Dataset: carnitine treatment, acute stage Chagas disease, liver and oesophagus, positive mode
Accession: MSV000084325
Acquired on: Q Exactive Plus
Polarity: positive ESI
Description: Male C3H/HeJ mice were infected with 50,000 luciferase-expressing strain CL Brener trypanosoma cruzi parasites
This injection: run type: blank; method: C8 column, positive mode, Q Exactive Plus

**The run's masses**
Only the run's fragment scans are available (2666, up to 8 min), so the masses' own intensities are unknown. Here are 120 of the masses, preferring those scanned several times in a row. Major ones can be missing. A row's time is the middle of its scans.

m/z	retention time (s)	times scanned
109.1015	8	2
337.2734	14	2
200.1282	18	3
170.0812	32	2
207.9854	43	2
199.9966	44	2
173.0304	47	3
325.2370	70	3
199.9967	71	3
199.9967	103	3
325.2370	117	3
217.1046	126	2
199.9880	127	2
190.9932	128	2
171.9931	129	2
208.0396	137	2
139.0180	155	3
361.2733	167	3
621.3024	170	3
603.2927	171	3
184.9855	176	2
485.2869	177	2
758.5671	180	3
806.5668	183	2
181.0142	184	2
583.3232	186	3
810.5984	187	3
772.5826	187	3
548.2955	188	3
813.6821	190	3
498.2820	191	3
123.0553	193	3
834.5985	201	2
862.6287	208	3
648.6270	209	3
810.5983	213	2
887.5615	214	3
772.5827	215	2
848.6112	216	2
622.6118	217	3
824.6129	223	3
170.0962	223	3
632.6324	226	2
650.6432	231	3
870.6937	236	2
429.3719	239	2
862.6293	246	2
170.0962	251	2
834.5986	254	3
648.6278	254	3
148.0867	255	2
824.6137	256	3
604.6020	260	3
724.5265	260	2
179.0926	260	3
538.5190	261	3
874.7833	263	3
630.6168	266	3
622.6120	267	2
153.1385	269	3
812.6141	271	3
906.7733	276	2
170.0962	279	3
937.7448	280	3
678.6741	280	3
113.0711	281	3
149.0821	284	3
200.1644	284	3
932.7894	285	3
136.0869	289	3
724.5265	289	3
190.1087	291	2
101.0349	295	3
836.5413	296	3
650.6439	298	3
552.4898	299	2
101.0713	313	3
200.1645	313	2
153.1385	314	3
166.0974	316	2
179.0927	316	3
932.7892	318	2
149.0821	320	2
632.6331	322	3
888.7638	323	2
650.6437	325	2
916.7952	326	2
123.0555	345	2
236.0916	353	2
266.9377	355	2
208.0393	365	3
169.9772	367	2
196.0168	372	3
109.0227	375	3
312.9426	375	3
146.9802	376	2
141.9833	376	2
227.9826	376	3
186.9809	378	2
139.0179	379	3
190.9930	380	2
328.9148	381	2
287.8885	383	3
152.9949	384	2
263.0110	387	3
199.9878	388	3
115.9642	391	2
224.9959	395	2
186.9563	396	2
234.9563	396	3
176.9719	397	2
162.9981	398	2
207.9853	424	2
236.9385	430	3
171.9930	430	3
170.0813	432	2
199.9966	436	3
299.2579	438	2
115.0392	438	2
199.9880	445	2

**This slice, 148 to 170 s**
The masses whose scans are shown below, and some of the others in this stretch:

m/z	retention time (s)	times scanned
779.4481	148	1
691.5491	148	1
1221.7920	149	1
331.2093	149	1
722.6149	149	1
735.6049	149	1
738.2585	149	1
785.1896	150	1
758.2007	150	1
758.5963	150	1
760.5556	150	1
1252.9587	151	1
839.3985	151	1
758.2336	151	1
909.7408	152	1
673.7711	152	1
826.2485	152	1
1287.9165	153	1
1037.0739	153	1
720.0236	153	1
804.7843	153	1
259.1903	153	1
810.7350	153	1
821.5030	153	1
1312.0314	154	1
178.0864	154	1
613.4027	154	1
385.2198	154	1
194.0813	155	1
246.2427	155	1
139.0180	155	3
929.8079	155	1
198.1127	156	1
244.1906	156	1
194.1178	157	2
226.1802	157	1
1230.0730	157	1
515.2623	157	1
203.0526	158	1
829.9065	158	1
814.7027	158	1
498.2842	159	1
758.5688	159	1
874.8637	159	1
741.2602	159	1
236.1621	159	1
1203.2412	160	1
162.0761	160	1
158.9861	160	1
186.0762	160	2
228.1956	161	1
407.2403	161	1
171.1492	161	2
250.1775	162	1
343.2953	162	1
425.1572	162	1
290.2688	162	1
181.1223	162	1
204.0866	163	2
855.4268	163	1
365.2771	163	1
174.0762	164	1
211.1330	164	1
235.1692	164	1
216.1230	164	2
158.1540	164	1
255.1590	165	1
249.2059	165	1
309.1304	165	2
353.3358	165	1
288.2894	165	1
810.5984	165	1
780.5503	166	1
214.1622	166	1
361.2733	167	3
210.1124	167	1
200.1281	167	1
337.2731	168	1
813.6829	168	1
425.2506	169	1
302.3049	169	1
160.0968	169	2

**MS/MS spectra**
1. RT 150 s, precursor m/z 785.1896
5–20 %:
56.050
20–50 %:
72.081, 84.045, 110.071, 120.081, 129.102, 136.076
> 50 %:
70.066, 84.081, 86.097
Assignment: By mass alone: 120.081 C8H10N+, 110.071 C5H8N3+, 86.097 C5H12N+, 84.081 C5H10N+, 84.045 C4H6NO+, 72.081 C4H10N+, 70.066 C4H8N+, 56.050 C3H6N+. Commonly read as 120.081 (phenylalanine immonium), 110.071 (histidine immonium), 86.097 (leucine or isoleucine immonium), though other structures fit.

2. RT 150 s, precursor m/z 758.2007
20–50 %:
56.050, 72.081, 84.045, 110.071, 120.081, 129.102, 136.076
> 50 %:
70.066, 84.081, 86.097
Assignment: By mass alone: 120.081 C8H10N+, 110.071 C5H8N3+, 86.097 C5H12N+, 84.081 C5H10N+, 84.045 C4H6NO+, 72.081 C4H10N+, 70.066 C4H8N+, 56.050 C3H6N+. Commonly read as 120.081 (phenylalanine immonium), 110.071 (histidine immonium), 84.081 (lysine or pipecolate immonium), though other structures fit.

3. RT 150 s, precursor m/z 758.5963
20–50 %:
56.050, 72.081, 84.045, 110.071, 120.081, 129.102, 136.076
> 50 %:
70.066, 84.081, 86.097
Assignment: By mass alone: 120.081 C8H10N+, 110.071 C5H8N3+, 86.097 C5H12N+, 84.081 C5H10N+, 84.045 C4H6NO+, 72.081 C4H10N+, 70.066 C4H8N+, 56.050 C3H6N+. Commonly read as 120.081 (phenylalanine immonium), 110.071 (histidine immonium), 84.081 (lysine or pipecolate immonium), though other structures fit.

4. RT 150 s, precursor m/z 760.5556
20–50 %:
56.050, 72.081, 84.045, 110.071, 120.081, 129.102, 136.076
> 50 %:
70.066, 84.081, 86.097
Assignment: By mass alone: 120.081 C8H10N+, 110.071 C5H8N3+, 86.097 C5H12N+, 84.081 C5H10N+, 84.045 C4H6NO+, 72.081 C4H10N+, 70.066 C4H8N+, 56.050 C3H6N+. Commonly read as 120.081 (phenylalanine immonium), 110.071 (histidine immonium), 84.081 (lysine or pipecolate immonium), though other structures fit.

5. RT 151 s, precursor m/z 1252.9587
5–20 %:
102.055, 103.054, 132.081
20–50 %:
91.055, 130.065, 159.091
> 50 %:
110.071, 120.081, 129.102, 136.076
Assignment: By mass alone: 159.091 C10H11N2+, 136.076 C8H10NO+, 132.081 C9H10N+, 130.065 C9H8N+, 129.102 C6H13N2O+, 120.081 C8H10N+, 110.071 C5H8N3+, 103.054 C8H7+, 102.055 C4H8NO2+, 91.055 C7H7+. Commonly read as 159.091 (tryptophan immonium), 136.076 (tyrosine immonium), 130.065 (indole methylene), though other structures fit.

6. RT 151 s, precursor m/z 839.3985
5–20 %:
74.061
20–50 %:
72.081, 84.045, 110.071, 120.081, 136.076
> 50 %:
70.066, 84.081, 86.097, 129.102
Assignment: By mass alone: 129.102 C6H13N2O+, 120.081 C8H10N+, 110.071 C5H8N3+, 86.097 C5H12N+, 84.081 C5H10N+, 84.045 C4H6NO+, 74.061 C3H8NO+, 72.081 C4H10N+, 70.066 C4H8N+. Commonly read as 120.081 (phenylalanine immonium), 110.071 (histidine immonium), 86.097 (leucine or isoleucine immonium), though other structures fit.

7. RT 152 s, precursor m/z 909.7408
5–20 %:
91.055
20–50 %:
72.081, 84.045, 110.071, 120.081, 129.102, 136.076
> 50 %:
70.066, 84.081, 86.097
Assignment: By mass alone: 136.076 C8H10NO+, 129.102 C6H13N2O+, 120.081 C8H10N+, 110.071 C5H8N3+, 91.055 C7H7+, 86.097 C5H12N+, 84.081 C5H10N+, 84.045 C4H6NO+, 72.081 C4H10N+, 70.066 C4H8N+. Commonly read as 136.076 (tyrosine immonium), 120.081 (phenylalanine immonium), 110.071 (histidine immonium), though other structures fit.

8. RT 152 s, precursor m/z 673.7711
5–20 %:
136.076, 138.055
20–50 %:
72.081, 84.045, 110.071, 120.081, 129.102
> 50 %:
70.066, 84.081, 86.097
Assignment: By mass alone: 138.055 C7H8NO2+, 136.076 C8H10NO+, 129.102 C6H13N2O+, 120.081 C8H10N+, 110.071 C5H8N3+, 86.097 C5H12N+, 84.081 C5H10N+, 84.045 C4H6NO+, 72.081 C4H10N+, 70.066 C4H8N+. Commonly read as 136.076 (tyrosine immonium), 120.081 (phenylalanine immonium), 110.071 (histidine immonium), though other structures fit.

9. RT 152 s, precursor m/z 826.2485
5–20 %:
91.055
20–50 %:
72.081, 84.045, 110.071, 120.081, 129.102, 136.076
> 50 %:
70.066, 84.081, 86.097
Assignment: By mass alone: 129.102 C6H13N2O+, 120.081 C8H10N+, 110.071 C5H8N3+, 91.055 C7H7+, 86.097 C5H12N+, 84.081 C5H10N+, 84.045 C4H6NO+, 72.081 C4H10N+, 70.066 C4H8N+. Commonly read as 120.081 (phenylalanine immonium), 110.071 (histidine immonium), 86.097 (leucine or isoleucine immonium), though other structures fit.

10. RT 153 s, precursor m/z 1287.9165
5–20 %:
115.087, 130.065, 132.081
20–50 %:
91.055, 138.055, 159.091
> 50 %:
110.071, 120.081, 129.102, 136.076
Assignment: By mass alone: 159.091 C10H11N2+, 138.055 C7H8NO2+, 136.076 C8H10NO+, 132.081 C9H10N+, 130.065 C9H8N+, 129.102 C6H13N2O+, 120.081 C8H10N+, 115.087 C5H11N2O+, 110.071 C5H8N3+, 91.055 C7H7+. Commonly read as 159.091 (tryptophan immonium), 136.076 (tyrosine immonium), 130.065 (indole methylene), though other structures fit.

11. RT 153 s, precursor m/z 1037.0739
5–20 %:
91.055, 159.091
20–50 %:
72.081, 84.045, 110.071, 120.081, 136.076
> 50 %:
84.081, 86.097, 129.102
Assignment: By mass alone: 159.091 C10H11N2+, 136.076 C8H10NO+, 129.102 C6H13N2O+, 120.081 C8H10N+, 110.071 C5H8N3+, 91.055 C7H7+, 86.097 C5H12N+, 84.081 C5H10N+, 84.045 C4H6NO+, 72.081 C4H10N+. Commonly read as 159.091 (tryptophan immonium), 136.076 (tyrosine immonium), 120.081 (phenylalanine immonium), though other structures fit.

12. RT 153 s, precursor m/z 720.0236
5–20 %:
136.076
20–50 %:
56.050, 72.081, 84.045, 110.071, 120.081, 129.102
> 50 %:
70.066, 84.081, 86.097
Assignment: By mass alone: 129.102 C6H13N2O+, 120.081 C8H10N+, 110.071 C5H8N3+, 86.097 C5H12N+, 84.081 C5H10N+, 84.045 C4H6NO+, 72.081 C4H10N+, 70.066 C4H8N+, 56.050 C3H6N+. Commonly read as 120.081 (phenylalanine immonium), 110.071 (histidine immonium), 86.097 (leucine or isoleucine immonium), though other structures fit.

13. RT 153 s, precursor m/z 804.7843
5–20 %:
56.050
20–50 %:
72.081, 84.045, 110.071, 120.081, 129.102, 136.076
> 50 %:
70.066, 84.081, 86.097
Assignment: By mass alone: 120.081 C8H10N+, 110.071 C5H8N3+, 86.097 C5H12N+, 84.081 C5H10N+, 84.045 C4H6NO+, 72.081 C4H10N+, 70.066 C4H8N+, 56.050 C3H6N+. Commonly read as 120.081 (phenylalanine immonium), 110.071 (histidine immonium), 86.097 (leucine or isoleucine immonium), though other structures fit.

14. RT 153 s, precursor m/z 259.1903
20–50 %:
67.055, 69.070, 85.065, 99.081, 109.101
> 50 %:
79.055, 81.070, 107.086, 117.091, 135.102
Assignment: Ion C14H27O4+, likely [M+H]+ of C14H26O4; structure open. Confidence 0.91.
Peak assignments: 67.055 C5H7+; 69.070 C5H9+; 79.055 C6H7+; 81.070 C6H9+; 85.065 C5H9O+; 99.081 C6H11O+; 107.086 C8H11+; 109.101 C8H13+; 117.091 C6H13O2+; 135.102 C6H15O3+

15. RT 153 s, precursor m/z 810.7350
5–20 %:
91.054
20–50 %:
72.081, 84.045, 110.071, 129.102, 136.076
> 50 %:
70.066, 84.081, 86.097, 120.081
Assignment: By mass alone: 120.081 C8H10N+, 110.071 C5H8N3+, 91.054 C7H7+, 86.097 C5H12N+, 84.081 C5H10N+, 84.045 C4H6NO+, 72.081 C4H10N+, 70.066 C4H8N+. Commonly read as 120.081 (phenylalanine immonium), 110.071 (histidine immonium), 84.081 (lysine or pipecolate immonium), though other structures fit.

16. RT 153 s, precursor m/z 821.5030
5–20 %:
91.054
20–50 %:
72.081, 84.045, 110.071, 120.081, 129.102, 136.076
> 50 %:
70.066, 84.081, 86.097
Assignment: By mass alone: 120.081 C8H10N+, 110.071 C5H8N3+, 91.054 C7H7+, 86.097 C5H12N+, 84.081 C5H10N+, 84.045 C4H6NO+, 72.081 C4H10N+, 70.066 C4H8N+. Commonly read as 120.081 (phenylalanine immonium), 110.071 (histidine immonium), 86.097 (leucine or isoleucine immonium), though other structures fit.

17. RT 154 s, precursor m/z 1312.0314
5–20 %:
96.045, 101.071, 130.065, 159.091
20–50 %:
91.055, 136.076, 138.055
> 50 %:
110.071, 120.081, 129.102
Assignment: By mass alone: 159.091 C10H11N2+, 138.055 C7H8NO2+, 136.076 C8H10NO+, 130.065 C9H8N+, 129.102 C6H13N2O+, 120.081 C8H10N+, 110.071 C5H8N3+, 101.071 C4H9N2O+, 96.045 C5H6NO+, 91.055 C7H7+. Commonly read as 159.091 (tryptophan immonium), 136.076 (tyrosine immonium), 120.081 (phenylalanine immonium), though other structures fit.

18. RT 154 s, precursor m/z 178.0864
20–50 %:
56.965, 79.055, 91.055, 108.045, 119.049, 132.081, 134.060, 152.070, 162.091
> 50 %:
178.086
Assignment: Tentative composition C10H12NO2+. This spectrum alone may not be enough to confirm it. Confidence 0.71.
Peak assignments: 79.055 C6H7+ (loss of C4H5NO2); 91.055 C7H7+ (loss of C3H5NO2); 108.045 C6H6NO+ (loss of C4H6O); 119.049 C8H7O+ (loss of C2H5NO); 132.081 C9H10N+ (loss of CH2O2); 134.060 C8H8NO+ (loss of C2H4O); 152.070 C8H10NO2+ (loss of C2H2); 178.086 C10H12NO2+ precursor
Possible structures for C10H13NO3 [M+H-H2O]+ (probability): N-Acetyldopamine, CC(=O)NCCc1ccc(O)c(O)c1: 0.18; not listed: 0.82

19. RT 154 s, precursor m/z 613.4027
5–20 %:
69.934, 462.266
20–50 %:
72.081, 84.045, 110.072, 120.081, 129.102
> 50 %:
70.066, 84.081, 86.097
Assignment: By mass alone: 129.102 C6H13N2O+, 120.081 C8H10N+, 110.072 C5H8N3+, 86.097 C5H12N+, 84.081 C5H10N+, 84.045 C4H6NO+, 72.081 C4H10N+, 70.066 C4H8N+. Commonly read as 120.081 (phenylalanine immonium), 110.072 (histidine immonium), 84.081 (lysine or pipecolate immonium), though other structures fit. Candidate ion formulas, none certain: C36H57N2O4S+ 0.20.

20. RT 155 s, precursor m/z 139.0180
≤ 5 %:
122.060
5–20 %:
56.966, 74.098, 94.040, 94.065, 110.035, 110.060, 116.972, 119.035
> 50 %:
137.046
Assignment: No annotation.

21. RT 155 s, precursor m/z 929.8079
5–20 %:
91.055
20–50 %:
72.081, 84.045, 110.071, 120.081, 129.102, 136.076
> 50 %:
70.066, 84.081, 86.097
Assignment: By mass alone: 120.081 C8H10N+, 110.071 C5H8N3+, 91.055 C7H7+, 86.097 C5H12N+, 84.081 C5H10N+, 84.045 C4H6NO+, 72.081 C4H10N+, 70.066 C4H8N+. Commonly read as 120.081 (phenylalanine immonium), 110.071 (histidine immonium), 86.097 (leucine or isoleucine immonium), though other structures fit.

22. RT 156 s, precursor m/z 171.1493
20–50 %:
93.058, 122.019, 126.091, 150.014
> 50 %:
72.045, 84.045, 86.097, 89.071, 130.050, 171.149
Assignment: Tentative composition C9H19N2O+. Confidence 0.57.
Peak assignments: 72.045 C3H6NO+ (loss of C6H13N); 84.045 C4H6NO+ (loss of C5H13N); 86.097 C5H12N+ (loss of C4H7NO); 89.071 C3H9N2O+ (loss of C6H10); 93.058 C6H7N+•; 126.091 C7H12NO+ (loss of C2H7N); 171.149 C9H19N2O+ precursor

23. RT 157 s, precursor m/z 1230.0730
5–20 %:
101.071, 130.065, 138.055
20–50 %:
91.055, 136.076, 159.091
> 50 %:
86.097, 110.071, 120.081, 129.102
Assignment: By mass alone: 159.091 C10H11N2+, 138.055 C7H8NO2+, 136.076 C8H10NO+, 130.065 C9H8N+, 129.102 C6H13N2O+, 120.081 C8H10N+, 110.071 C5H8N3+, 101.071 C4H9N2O+, 91.055 C7H7+, 86.097 C5H12N+. Commonly read as 159.091 (tryptophan immonium), 136.076 (tyrosine immonium), 130.065 (indole methylene), though other structures fit.

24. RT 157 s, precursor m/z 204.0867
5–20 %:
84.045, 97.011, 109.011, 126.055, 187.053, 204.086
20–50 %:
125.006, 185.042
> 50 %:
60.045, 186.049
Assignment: Tentative composition C8H14NO5+.

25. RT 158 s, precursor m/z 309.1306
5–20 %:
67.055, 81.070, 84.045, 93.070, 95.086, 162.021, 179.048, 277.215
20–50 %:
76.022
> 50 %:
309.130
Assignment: Tentative composition C14H22NaO6+. This spectrum alone may not be enough to confirm it. Confidence 0.73.
Peak assignments: 67.055 C5H7+; 81.070 C6H9+; 93.070 C7H9+; 95.086 C7H11+; 309.130 C14H22NaO6+ precursor

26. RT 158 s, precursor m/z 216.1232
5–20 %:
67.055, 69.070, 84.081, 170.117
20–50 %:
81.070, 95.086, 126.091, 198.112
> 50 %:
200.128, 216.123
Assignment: Composition C10H18NO4+; not identified further. Confidence 0.99.
Peak assignments: 67.055 C5H7+; 69.070 C5H9+; 81.070 C6H9+; 84.081 C5H10N+; 95.086 C7H11+; 126.091 C7H12NO+ (loss of C3H6O3); 170.117 C9H16NO2+ (loss of CH2O2); 198.112 C10H16NO3+ (loss of H2O); 216.123 C10H18NO4+ precursor

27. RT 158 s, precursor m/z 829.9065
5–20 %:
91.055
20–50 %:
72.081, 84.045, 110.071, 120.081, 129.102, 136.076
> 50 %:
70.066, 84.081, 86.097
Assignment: By mass alone: 136.076 C8H10NO+, 129.102 C6H13N2O+, 120.081 C8H10N+, 110.071 C5H8N3+, 91.055 C7H7+, 86.097 C5H12N+, 84.081 C5H10N+, 84.045 C4H6NO+, 72.081 C4H10N+, 70.066 C4H8N+. Commonly read as 136.076 (tyrosine immonium), 120.081 (phenylalanine immonium), 110.071 (histidine immonium), though other structures fit.

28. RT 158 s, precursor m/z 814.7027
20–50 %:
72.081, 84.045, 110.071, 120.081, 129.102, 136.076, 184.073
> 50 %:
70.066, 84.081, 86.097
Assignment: By mass alone: 136.076 C8H10NO+, 129.102 C6H13N2O+, 120.081 C8H10N+, 110.071 C5H8N3+, 86.097 C5H12N+, 84.081 C5H10N+, 84.045 C4H6NO+, 72.081 C4H10N+, 70.066 C4H8N+. Commonly read as 136.076 (tyrosine immonium), 120.081 (phenylalanine immonium), 110.071 (histidine immonium), though other structures fit.

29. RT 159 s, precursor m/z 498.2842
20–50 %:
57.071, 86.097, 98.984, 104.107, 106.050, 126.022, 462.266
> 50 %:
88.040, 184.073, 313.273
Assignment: Composition C22H45NO9P+; not identified further. Confidence 1.00. Class: Glycerophospholipids.
Peak assignments: 57.071 C4H9+; 86.097 C5H12N+; 88.040 C3H6NO2+; 98.984 H4O4P+; 104.107 C5H14NO+; 106.050 C3H8NO3+; 184.073 C5H15NO4P+

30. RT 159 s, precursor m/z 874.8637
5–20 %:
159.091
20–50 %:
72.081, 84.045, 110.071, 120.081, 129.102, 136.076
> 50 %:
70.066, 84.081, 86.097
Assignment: By mass alone: 159.091 C10H11N2+, 136.076 C8H10NO+, 129.102 C6H13N2O+, 120.081 C8H10N+, 110.071 C5H8N3+, 86.097 C5H12N+, 84.081 C5H10N+, 84.045 C4H6NO+, 72.081 C4H10N+, 70.066 C4H8N+. Commonly read as 136.076 (tyrosine immonium), 120.081 (phenylalanine immonium), 110.071 (histidine immonium), though other structures fit.

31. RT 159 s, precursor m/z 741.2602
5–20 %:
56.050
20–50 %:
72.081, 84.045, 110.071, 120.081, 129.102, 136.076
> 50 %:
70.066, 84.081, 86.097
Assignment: By mass alone: 136.076 C8H10NO+, 129.102 C6H13N2O+, 120.081 C8H10N+, 110.071 C5H8N3+, 86.097 C5H12N+, 84.081 C5H10N+, 84.045 C4H6NO+, 72.081 C4H10N+, 70.066 C4H8N+, 56.050 C3H6N+. Commonly read as 136.076 (tyrosine immonium), 120.081 (phenylalanine immonium), 110.071 (histidine immonium), though other structures fit.

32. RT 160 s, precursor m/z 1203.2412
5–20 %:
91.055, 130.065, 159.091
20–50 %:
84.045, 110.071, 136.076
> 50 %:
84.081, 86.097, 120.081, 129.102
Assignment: By mass alone: 159.091 C10H11N2+, 136.076 C8H10NO+, 130.065 C9H8N+, 129.102 C6H13N2O+, 120.081 C8H10N+, 110.071 C5H8N3+, 91.055 C7H7+, 86.097 C5H12N+, 84.081 C5H10N+, 84.045 C4H6NO+. Commonly read as 136.076 (tyrosine immonium), 120.081 (phenylalanine immonium), 110.071 (histidine immonium), though other structures fit.

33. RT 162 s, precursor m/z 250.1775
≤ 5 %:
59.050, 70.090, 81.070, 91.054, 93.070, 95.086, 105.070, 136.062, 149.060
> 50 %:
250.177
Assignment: Composition C13H25NNaO2+; not identified further. This ion alone may not settle the call. Confidence 0.97.
Peak assignments: 59.050 C3H7O+; 81.070 C6H9+; 91.054 C7H7+; 93.070 C7H9+; 95.086 C7H11+; 105.070 C8H9+; 250.177 C13H25NNaO2+ precursor

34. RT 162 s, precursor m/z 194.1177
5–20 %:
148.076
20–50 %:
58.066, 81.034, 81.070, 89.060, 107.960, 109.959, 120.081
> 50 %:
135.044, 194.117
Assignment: Tentative composition C11H16NO2+. Confidence 0.82.
Peak assignments: 58.066 C3H8N+; 81.034 C5H5O+; 81.070 C6H9+; 120.081 C8H10N+ (loss of C3H6O2); 135.044 C8H7O2+ (loss of C3H9N); 148.076 C9H10NO+ (loss of C2H6O); 194.117 C11H16NO2+ precursor

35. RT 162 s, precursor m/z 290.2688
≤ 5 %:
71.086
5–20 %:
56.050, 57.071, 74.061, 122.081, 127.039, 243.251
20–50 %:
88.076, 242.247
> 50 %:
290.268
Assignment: Composition C16H36NO3+; not identified further. Confidence 0.99. Class: Organonitrogen compounds.
Peak assignments: 56.050 C3H6N+; 57.071 C4H9+; 71.086 C5H11+; 74.061 C3H8NO+; 88.076 C4H10NO+; 122.081 C4H12NO3+; 242.247 C15H32NO+ (loss of CH4O2); 290.268 C16H36NO3+ precursor

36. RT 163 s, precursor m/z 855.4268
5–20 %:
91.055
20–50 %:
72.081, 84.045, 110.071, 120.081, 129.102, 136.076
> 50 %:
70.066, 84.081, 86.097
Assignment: By mass alone: 136.076 C8H10NO+, 129.102 C6H13N2O+, 120.081 C8H10N+, 110.071 C5H8N3+, 91.055 C7H7+, 86.097 C5H12N+, 84.081 C5H10N+, 84.045 C4H6NO+, 72.081 C4H10N+, 70.066 C4H8N+. Commonly read as 136.076 (tyrosine immonium), 120.081 (phenylalanine immonium), 110.071 (histidine immonium), though other structures fit.

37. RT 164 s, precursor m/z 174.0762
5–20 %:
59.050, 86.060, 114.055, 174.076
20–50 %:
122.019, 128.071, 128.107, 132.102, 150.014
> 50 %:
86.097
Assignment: Composition C7H12NO4+; not identified further. Confidence 0.99.
Peak assignments: 59.050 C3H7O+; 86.060 C4H8NO+ (loss of C3H4O3); 86.097 C5H12N+ (loss of C2O4); 114.055 C5H8NO2+ (loss of C2H4O2); 128.071 C6H10NO2+ (loss of CH2O2); 174.076 C7H12NO4+ precursor

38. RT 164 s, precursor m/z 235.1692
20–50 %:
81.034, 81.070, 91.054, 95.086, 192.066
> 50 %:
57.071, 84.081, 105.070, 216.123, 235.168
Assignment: By mass alone: 105.070 C8H9+, 95.086 C7H11+, 91.054 C7H7+, 84.081 C5H10N+, 81.070 C6H9+, 81.034 C5H5O+, 57.071 C4H9+. Commonly read as 91.054 (benzyl or tropylium), 84.081 (lysine or pipecolate immonium), though other structures fit.

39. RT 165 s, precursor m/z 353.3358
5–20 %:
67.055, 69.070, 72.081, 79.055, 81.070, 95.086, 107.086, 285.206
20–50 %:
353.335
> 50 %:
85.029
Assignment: By mass alone: 107.086 C8H11+, 95.086 C7H11+, 85.029 C4H5O2+, 81.070 C6H9+, 79.055 C6H7+, 72.081 C4H10N+, 69.070 C5H9+, 67.055 C5H7+.

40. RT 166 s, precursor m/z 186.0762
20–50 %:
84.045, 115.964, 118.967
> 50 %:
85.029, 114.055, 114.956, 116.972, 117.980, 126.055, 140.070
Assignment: Composition C8H12NO4+; not identified further. Some main peaks are unassigned, so the spectrum may be mixed.

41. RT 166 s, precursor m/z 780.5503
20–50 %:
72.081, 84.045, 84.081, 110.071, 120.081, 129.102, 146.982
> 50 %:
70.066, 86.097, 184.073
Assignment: Likely the lipid PC 34:2 (C42H80NO8P, [M+Na]+). This ion alone may not settle the call. Confidence 0.87.
Peak assignments: 70.066 C4H8N+; 72.081 C4H10N+; 84.045 C4H6NO+; 84.081 C5H10N+; 86.097 C5H12N+; 120.081 C8H10N+; 146.982 C2H5NaO4P+

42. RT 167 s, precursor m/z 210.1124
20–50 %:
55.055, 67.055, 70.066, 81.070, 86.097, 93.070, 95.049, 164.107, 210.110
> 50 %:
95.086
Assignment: Composition C11H16NO3+; not identified further. Confidence 0.98.
Peak assignments: 55.055 C4H7+; 67.055 C5H7+; 70.066 C4H8N+; 81.070 C6H9+; 86.097 C5H12N+; 93.070 C7H9+; 95.049 C6H7O+; 95.086 C7H11+; 164.107 C10H14NO+ (loss of CH2O2); 210.110 C11H16NO3+ precursor

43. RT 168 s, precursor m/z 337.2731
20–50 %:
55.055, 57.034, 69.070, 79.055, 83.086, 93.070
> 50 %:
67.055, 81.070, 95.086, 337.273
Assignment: Likely the lipid MG 18:2 (C21H38O4, [M+H-H2O]+). Confidence 0.70.
Peak assignments: 55.055 C4H7+; 57.034 C3H5O+; 67.055 C5H7+; 69.070 C5H9+; 79.055 C6H7+; 81.070 C6H9+; 83.086 C6H11+; 93.070 C7H9+; 95.086 C7H11+; 337.273 C21H37O3+ precursor

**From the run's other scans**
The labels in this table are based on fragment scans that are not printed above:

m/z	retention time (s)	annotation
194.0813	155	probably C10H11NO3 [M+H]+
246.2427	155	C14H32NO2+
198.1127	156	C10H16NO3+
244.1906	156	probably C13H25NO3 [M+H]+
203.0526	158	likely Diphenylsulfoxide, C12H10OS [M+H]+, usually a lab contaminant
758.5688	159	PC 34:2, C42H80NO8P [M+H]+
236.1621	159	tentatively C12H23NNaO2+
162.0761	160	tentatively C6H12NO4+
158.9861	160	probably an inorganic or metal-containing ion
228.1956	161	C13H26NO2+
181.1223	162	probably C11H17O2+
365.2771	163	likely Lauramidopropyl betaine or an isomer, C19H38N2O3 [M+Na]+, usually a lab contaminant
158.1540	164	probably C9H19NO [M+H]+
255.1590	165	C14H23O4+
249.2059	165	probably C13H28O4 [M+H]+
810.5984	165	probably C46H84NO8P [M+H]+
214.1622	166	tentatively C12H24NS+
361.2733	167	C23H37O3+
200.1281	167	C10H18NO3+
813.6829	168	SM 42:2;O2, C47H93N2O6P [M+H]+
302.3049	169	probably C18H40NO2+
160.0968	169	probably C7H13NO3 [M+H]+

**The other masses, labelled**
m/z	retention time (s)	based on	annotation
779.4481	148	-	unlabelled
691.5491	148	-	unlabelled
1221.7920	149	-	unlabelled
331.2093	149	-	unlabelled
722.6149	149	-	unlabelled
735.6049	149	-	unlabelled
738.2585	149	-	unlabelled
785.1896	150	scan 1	unlabelled
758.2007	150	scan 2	unlabelled
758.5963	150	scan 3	unlabelled
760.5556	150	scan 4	unlabelled
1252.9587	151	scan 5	unlabelled
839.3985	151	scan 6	unlabelled
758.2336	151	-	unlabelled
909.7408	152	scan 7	unlabelled
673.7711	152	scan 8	unlabelled
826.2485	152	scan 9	unlabelled
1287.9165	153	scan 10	unlabelled
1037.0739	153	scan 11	unlabelled
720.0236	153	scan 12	unlabelled
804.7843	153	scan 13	unlabelled
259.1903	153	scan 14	probably C14H26O4 [M+H]+
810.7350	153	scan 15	unlabelled
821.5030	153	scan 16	unlabelled
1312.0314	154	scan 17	unlabelled
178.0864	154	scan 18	tentatively C10H12NO2+
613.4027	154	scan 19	unlabelled
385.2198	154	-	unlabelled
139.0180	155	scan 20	unlabelled
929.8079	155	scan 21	unlabelled
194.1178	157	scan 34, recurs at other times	tentatively C11H16NO2+ (perhaps background, or a peak's tail)
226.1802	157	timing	probably [M+H-H2O]+ of the molecule that gives 244.1906 (C13H25NO3)
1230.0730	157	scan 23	unlabelled
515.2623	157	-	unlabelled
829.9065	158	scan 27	unlabelled
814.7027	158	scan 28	unlabelled
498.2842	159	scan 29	C22H45NO9P+
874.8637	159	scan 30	unlabelled
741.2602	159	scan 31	unlabelled
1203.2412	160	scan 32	unlabelled
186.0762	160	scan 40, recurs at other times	probably C8H12NO4+ (the spectrum may be mixed) (perhaps background, or a peak's tail)
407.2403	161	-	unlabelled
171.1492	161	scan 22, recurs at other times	tentatively C9H19N2O+ (perhaps background, or a peak's tail)
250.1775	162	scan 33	probably C13H25NNaO2+
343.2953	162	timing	probably [M+H]+ of the molecule that gives 365.2771 (likely Lauramidopropyl betaine or an isomer), usually a lab contaminant
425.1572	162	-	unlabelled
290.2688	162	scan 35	C16H36NO3+
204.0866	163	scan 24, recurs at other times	tentatively C8H14NO5+ (perhaps background, or a peak's tail)
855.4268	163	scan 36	unlabelled
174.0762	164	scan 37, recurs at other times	C7H12NO4+ (perhaps background, or a peak's tail)
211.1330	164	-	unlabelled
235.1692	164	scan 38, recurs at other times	unlabelled (perhaps background, or a peak's tail)
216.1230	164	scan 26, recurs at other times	C10H18NO4+ (perhaps background, or a peak's tail)
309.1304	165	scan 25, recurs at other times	tentatively C14H22NaO6+ (perhaps background, or a peak's tail)
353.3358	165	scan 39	unlabelled
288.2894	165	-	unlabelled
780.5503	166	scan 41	likely PC 34:2, C42H80NO8P [M+Na]+
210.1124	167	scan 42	C11H16NO3+
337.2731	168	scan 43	likely MG 18:2, C21H38O4 [M+H-H2O]+
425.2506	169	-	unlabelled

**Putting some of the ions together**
- At 156 s, 2 masses probably come from one molecule, C13H25NO3: 244.1906 [M+H]+ and 226.1802 [M+H-H2O]+.
- At 163 s, 2 masses probably come from one molecule, likely Lauramidopropyl betaine or an isomer (C19H38N2O3), usually a lab contaminant: 365.2771 [M+Na]+ and 343.2953 [M+H]+.